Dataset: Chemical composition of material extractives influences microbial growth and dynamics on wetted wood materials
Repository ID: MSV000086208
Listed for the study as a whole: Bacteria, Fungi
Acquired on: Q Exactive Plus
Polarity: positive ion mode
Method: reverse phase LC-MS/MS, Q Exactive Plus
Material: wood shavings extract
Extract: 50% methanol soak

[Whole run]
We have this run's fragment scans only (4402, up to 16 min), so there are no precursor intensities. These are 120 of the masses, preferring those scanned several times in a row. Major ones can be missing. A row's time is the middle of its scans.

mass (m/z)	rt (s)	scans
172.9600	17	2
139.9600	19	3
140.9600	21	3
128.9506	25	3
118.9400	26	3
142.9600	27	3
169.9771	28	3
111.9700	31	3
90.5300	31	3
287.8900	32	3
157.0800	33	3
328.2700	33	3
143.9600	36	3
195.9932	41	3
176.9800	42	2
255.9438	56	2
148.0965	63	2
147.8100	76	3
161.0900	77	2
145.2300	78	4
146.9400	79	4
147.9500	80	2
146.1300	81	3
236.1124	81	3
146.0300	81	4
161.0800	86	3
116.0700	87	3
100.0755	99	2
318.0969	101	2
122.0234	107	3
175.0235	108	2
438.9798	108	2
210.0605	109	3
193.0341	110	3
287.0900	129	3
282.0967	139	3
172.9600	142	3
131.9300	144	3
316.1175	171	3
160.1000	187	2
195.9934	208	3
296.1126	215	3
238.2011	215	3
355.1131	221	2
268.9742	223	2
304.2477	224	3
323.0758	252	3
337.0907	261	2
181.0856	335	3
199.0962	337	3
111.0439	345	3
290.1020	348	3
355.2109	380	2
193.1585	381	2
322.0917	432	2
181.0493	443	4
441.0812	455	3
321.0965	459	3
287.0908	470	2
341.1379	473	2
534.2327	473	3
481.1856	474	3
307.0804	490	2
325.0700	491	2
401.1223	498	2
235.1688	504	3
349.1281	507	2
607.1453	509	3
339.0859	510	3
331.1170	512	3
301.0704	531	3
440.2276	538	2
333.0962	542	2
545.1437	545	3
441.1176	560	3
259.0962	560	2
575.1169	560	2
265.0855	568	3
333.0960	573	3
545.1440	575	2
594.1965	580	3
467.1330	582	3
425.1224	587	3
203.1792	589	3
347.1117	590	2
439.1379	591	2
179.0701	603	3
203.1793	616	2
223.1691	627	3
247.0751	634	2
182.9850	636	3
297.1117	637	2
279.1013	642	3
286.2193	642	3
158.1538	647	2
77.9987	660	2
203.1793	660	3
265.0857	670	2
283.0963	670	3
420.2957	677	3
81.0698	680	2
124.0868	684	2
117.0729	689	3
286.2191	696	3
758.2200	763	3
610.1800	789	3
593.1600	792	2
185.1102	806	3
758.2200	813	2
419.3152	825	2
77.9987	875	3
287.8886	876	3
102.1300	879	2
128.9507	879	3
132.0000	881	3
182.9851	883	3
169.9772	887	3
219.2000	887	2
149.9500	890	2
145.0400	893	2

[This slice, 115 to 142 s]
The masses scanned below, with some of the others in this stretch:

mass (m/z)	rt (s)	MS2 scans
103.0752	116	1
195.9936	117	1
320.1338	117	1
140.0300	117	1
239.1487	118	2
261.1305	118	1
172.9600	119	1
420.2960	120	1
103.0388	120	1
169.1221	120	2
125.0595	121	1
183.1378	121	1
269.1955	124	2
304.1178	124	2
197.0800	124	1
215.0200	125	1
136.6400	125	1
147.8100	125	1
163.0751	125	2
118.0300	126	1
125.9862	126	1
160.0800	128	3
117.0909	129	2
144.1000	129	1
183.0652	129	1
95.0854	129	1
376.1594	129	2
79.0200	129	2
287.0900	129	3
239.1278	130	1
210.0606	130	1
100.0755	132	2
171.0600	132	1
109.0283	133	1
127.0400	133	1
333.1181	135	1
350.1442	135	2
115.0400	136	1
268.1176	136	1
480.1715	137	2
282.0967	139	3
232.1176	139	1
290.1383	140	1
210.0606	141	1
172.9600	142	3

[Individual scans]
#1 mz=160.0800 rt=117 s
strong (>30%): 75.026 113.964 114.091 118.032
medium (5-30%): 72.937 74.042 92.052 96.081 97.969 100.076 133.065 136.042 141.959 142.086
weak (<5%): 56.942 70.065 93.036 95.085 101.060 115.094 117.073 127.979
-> Fragments with one fitting formula: 114.091 C6H12NO+, 100.076 C5H10NO+, 96.081 C6H10N+.

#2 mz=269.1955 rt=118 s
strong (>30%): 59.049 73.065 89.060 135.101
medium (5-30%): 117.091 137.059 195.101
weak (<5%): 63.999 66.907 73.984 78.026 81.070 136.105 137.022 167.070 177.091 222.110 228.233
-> Ion formula C12H29O6+; adduct and structure open. (p = 0.98). Class: Organooxygen compounds.
Assigned peaks: 135.101 = C6H15O3+; 117.091 = C6H13O2+; 89.060 = C4H9O2+; 73.065 = C4H9O+; 59.049 = C3H7O+

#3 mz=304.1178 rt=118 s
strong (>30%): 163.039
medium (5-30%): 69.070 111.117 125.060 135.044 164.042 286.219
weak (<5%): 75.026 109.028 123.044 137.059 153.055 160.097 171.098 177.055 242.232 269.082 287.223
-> C16H18NO5+; most likely C16H14O5 as [M+NH4]+. No structure assigned. (p = 0.94).
Assigned peaks: 163.039 = C9H7O3+; 135.044 = C8H7O2+; 125.060 = C7H9O2+; 69.070 = C5H9+

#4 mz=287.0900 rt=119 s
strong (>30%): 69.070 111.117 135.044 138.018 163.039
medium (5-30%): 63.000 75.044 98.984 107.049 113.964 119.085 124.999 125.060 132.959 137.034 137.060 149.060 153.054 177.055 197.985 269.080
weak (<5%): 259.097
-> C16H15O5+; most likely C16H14O5 as [M+H]+. No structure assigned. (p = 0.95).
Assigned peaks: 269.080 = C16H13O4+ loss of H2O; 259.097 = C15H15O4+ loss of CO; 177.055 = C10H9O3+; 163.039 = C9H7O3+; 153.054 = C8H9O3+; 149.060 = C9H9O2+; 137.060 = C8H9O2+; 135.044 = C8H7O2+; 125.060 = C7H9O2+; 119.085 = C9H11+; 107.049 = C7H7O+; 75.044 = C3H7O2+; 69.070 = C5H9+

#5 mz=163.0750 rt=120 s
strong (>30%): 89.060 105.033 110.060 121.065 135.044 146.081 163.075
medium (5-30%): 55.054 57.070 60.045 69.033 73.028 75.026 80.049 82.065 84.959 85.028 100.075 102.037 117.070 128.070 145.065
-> Ion formula C10H11O2+; adduct and structure open. May be an in-source fragment.

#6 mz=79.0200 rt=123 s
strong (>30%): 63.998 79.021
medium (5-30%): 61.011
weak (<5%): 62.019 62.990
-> Ion formula C2H7OS+; adduct and structure open. (p = 0.91).
Candidates for C2H6OS [M+H]+, with the chance of each: 0.15 Dimethyl sulfoxide, C[S+](C)[O-]; 0.07 2-Mercaptoethanol, OCCS; 0.04 methylsulfanyloxymethane, COSC; 0.04 C=S(C)O; 0.04 1-sulfanylethanol, CC(O)S; 0.66 none of these
Assigned peaks: 79.021 = C2H7OS+ (precursor); 61.011 = C2H5S+ loss of H2O

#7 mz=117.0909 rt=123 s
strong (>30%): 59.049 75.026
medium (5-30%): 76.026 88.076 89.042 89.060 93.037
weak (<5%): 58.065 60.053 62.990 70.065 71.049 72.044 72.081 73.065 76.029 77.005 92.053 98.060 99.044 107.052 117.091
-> Ion formula C6H13O2+; adduct and structure open. Much of the strong signal is not assigned to this ion.

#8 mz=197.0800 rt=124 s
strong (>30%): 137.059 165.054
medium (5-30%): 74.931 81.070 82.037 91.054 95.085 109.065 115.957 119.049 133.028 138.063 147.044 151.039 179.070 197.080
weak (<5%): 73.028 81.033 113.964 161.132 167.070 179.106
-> Ion formula C10H13O4+; adduct and structure open. (p = 1.00).
Assigned peaks: 197.080 = C10H13O4+ (precursor); 179.070 = C10H11O3+ loss of H2O; 165.054 = C9H9O3+ loss of CH4O; 151.039 = C8H7O3+ loss of C2H6O; 147.044 = C9H7O2+; 137.059 = C8H9O2+ loss of C2H4O2; 133.028 = C8H5O2+; 119.049 = C8H7O+ loss of C2H6O3; 109.065 = C7H9O+ loss of C3H4O3; 95.085 = C7H11+; 91.054 = C7H7+; 81.070 = C6H9+; 81.033 = C5H5O+; 73.028 = C3H5O2+

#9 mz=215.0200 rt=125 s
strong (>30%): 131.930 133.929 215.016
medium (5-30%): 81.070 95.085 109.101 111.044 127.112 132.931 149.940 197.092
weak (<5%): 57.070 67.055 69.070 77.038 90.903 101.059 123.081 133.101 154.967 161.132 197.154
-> Fragments with one fitting formula: 111.044 C6H7O2+.

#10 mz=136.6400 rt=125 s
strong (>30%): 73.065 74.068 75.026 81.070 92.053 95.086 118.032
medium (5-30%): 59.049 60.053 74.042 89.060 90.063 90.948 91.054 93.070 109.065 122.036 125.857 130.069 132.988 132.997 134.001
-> Unassigned.

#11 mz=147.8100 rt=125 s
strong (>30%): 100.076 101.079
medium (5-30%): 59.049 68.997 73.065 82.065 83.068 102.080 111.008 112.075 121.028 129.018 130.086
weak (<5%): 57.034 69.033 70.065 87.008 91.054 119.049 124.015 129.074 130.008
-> Unknown.

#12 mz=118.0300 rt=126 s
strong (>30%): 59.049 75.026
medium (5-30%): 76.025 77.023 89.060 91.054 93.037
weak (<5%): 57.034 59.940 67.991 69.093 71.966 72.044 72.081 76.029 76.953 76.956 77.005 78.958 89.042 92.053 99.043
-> Best ion formula, uncertain: C4H8NOS+. (p = 0.84).
Assigned peaks: 75.026 = C3H7S+ loss of HNCO; 59.049 = C3H7O+ loss of CHNS

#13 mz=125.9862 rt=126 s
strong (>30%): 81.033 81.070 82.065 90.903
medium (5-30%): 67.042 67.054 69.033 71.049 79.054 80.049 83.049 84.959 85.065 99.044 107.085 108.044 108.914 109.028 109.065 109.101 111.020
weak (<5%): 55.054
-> Unknown.

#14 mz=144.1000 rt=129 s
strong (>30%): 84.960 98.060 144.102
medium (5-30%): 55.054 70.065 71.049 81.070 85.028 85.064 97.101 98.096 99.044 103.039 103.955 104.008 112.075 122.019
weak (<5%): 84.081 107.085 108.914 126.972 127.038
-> Fragments with one fitting formula: 112.075 C6H10NO+, 99.044 C5H7O2+, 98.096 C6H12N+, 98.060 C5H8NO+, 97.101 C7H13+, 85.064 C5H9O+, 85.028 C4H5O2+, 84.081 C5H10N+, 81.070 C6H9+, 71.049 C4H7O+, 70.065 C4H8N+, 55.054 C4H7+.

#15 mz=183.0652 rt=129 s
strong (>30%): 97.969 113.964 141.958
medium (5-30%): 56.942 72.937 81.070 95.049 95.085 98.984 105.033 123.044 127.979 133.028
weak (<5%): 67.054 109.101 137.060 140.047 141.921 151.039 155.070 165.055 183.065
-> C9H11O4+; most likely C9H10O4 as [M+H]+. No structure assigned. Much of the strong signal is not assigned to this ion.

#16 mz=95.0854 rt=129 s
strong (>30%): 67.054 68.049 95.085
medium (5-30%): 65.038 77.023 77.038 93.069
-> Ion formula C7H11+; adduct and structure open. May be an in-source fragment. (p = 0.98).
Assigned peaks: 95.085 = C7H11+ (precursor); 67.054 = C5H7+ loss of C2H4; 65.038 = C5H5+ loss of C2H6

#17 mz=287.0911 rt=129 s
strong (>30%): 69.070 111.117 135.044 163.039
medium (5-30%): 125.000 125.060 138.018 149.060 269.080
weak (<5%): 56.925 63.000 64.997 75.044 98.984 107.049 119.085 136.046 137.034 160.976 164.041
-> C16H15O5+; most likely C16H14O5 as [M+H]+. No structure assigned. (p = 0.98).
Assigned peaks: 269.080 = C16H13O4+ loss of H2O; 163.039 = C9H7O3+; 149.060 = C9H9O2+; 135.044 = C8H7O2+; 125.060 = C7H9O2+; 75.044 = C3H7O2+; 69.070 = C5H9+

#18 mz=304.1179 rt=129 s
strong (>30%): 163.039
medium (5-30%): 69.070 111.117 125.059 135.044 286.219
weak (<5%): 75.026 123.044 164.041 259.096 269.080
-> C16H18NO5+; most likely C16H14O5 as [M+NH4]+. No structure assigned. (p = 0.94).
Assigned peaks: 163.039 = C9H7O3+; 135.044 = C8H7O2+; 125.059 = C7H9O2+; 69.070 = C5H9+

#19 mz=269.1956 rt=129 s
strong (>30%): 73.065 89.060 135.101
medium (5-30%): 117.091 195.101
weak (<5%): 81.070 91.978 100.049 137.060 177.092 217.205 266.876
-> Ion formula C12H29O6+; adduct and structure open. (p = 1.00). Class: Organooxygen compounds.
Assigned peaks: 135.101 = C6H15O3+; 117.091 = C6H13O2+; 89.060 = C4H9O2+; 81.070 = C6H9+; 73.065 = C4H9O+

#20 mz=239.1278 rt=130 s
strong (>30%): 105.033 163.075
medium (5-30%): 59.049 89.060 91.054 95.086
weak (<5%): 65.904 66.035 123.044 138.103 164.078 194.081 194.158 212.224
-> C13H19O4+; most likely C13H18O4 as [M+H]+. No structure assigned. (p = 0.98).
Candidates for C13H18O4 [M+H]+, with the chance of each: 0.14 2-[2-(2-methoxyethoxy)ethoxy]-1-phenylethanone, COCCOCCOCC(=O)c1ccccc1; 0.09 1-(2-hydroxypropoxy)propan-2-yl benzoate, CC(O)COCC(C)OC(=O)c1ccccc1; 0.77 none of these
Assigned peaks: 163.075 = C10H11O2+ loss of C3H8O2; 105.033 = C7H5O+; 95.086 = C7H11+; 91.054 = C7H7+; 89.060 = C4H9O2+; 59.049 = C3H7O+

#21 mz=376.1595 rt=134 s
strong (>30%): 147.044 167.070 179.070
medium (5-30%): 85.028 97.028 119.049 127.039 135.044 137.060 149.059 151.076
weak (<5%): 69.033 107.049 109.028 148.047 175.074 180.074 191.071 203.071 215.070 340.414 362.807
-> C16H26NO9+; most likely C16H22O9 as [M+NH4]+. No structure assigned. (p = 0.99).
Candidates for C16H22O9 [M+NH4]+, with the chance of each: 0.04 COc1cc(C2OC3OC(CO)C(O)C(O)C3OC2CO)ccc1O; 0.04 COc1cc(C2OC2CO)ccc1OC1OC(CO)C(O)C(O)C1O (in silico); 0.03 COc1cc(C2OC3C(OC2CO)OC(CO)C(O)C3O)ccc1O; 0.89 none of these
Assigned peaks: 179.070 = C10H11O3+; 167.070 = C9H11O3+; 151.076 = C9H11O2+; 149.059 = C9H9O2+; 147.044 = C9H7O2+; 137.060 = C8H9O2+; 135.044 = C8H7O2+; 127.039 = C6H7O3+; 119.049 = C8H7O+; 107.049 = C7H7O+; 97.028 = C5H5O2+; 85.028 = C4H5O2+; 69.033 = C4H5O+

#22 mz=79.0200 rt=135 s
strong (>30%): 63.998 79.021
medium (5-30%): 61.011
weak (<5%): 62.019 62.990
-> Ion formula C2H7OS+; adduct and structure open. (p = 0.91).
Candidates for C2H6OS [M+H]+, with the chance of each: 0.15 Dimethyl sulfoxide, C[S+](C)[O-]; 0.07 2-Mercaptoethanol, OCCS; 0.04 methylsulfanyloxymethane, COSC; 0.04 C=S(C)O; 0.04 1-sulfanylethanol, CC(O)S; 0.66 none of these
Assigned peaks: 79.021 = C2H7OS+ (precursor); 61.011 = C2H5S+ loss of H2O

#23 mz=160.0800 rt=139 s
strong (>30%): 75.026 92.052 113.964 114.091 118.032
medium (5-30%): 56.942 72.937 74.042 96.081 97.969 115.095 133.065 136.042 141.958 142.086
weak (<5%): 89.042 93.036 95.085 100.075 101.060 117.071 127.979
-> Fragments with one fitting formula: 114.091 C6H12NO+, 96.081 C6H10N+.

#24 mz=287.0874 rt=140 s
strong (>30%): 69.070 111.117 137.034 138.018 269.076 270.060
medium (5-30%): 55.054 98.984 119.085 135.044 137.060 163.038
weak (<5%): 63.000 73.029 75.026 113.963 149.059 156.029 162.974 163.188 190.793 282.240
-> Ion formula C11H15N2O7+; adduct and structure open. (p = 0.91).
Assigned peaks: 270.060 = C11H12NO7+ loss of NH3; 269.076 = C11H13N2O6+ loss of H2O; 163.038 = C9H7O3+; 156.029 = C6H6NO4+; 138.018 = C6H4NO3+; 137.060 = C8H9O2+; 137.034 = C6H5N2O2+; 135.044 = C8H7O2+; 119.085 = C9H11+; 111.117 = C8H15+; 69.070 = C5H9+; 55.054 = C4H7+

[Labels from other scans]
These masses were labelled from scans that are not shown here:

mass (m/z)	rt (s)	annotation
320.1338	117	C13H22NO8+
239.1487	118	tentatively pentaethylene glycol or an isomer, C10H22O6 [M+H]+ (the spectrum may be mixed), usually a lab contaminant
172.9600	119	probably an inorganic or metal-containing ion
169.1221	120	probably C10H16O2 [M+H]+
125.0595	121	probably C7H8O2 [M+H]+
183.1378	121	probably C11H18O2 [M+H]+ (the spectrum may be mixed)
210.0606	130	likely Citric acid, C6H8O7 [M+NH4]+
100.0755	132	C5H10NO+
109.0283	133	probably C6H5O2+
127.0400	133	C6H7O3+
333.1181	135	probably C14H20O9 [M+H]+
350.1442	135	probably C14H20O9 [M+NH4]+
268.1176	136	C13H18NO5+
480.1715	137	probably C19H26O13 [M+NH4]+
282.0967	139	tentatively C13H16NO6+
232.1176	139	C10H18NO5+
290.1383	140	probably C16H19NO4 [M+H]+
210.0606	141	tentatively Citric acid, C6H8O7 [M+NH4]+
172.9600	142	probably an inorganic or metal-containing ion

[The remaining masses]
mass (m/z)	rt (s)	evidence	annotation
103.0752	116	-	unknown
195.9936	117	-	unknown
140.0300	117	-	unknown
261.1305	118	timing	probably [M+Na]+ of the molecule that gives 239.1487 (tentatively pentaethylene glycol or an isomer), usually a lab contaminant
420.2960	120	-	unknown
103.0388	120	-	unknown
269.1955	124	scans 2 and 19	C12H29O6+
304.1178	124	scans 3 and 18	probably C16H14O5 [M+NH4]+
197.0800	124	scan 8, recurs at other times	C10H13O4+ (perhaps background, or a peak's tail)
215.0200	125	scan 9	unknown
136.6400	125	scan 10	unknown
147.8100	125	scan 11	unknown
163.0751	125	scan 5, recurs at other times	probably C10H11O2+ (perhaps background, or a peak's tail)
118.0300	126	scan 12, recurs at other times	tentatively C4H8NOS+ (perhaps background, or a peak's tail)
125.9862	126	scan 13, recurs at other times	unknown (perhaps background, or a peak's tail)
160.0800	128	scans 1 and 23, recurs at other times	unknown (perhaps background, or a peak's tail)
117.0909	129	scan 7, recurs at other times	probably C6H13O2+ (the spectrum may be mixed) (perhaps background, or a peak's tail)
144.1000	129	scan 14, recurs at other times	unknown (perhaps background, or a peak's tail)
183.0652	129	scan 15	probably C9H10O4 [M+H]+ (the spectrum may be mixed)
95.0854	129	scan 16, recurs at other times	C7H11+ (perhaps background, or a peak's tail)
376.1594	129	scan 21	probably C16H22O9 [M+NH4]+
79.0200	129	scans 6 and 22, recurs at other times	C2H7OS+ (perhaps background, or a peak's tail)
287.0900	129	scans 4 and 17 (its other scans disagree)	probably C16H14O5 [M+H]+
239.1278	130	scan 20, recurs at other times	probably C13H18O4 [M+H]+ (perhaps background, or a peak's tail)
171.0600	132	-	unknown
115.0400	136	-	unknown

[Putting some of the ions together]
- At 118 s, 2 masses probably come from one molecule, tentatively pentaethylene glycol or an isomer (C10H22O6), usually a lab contaminant: 239.1487 [M+H]+ and 261.1305 [M+Na]+.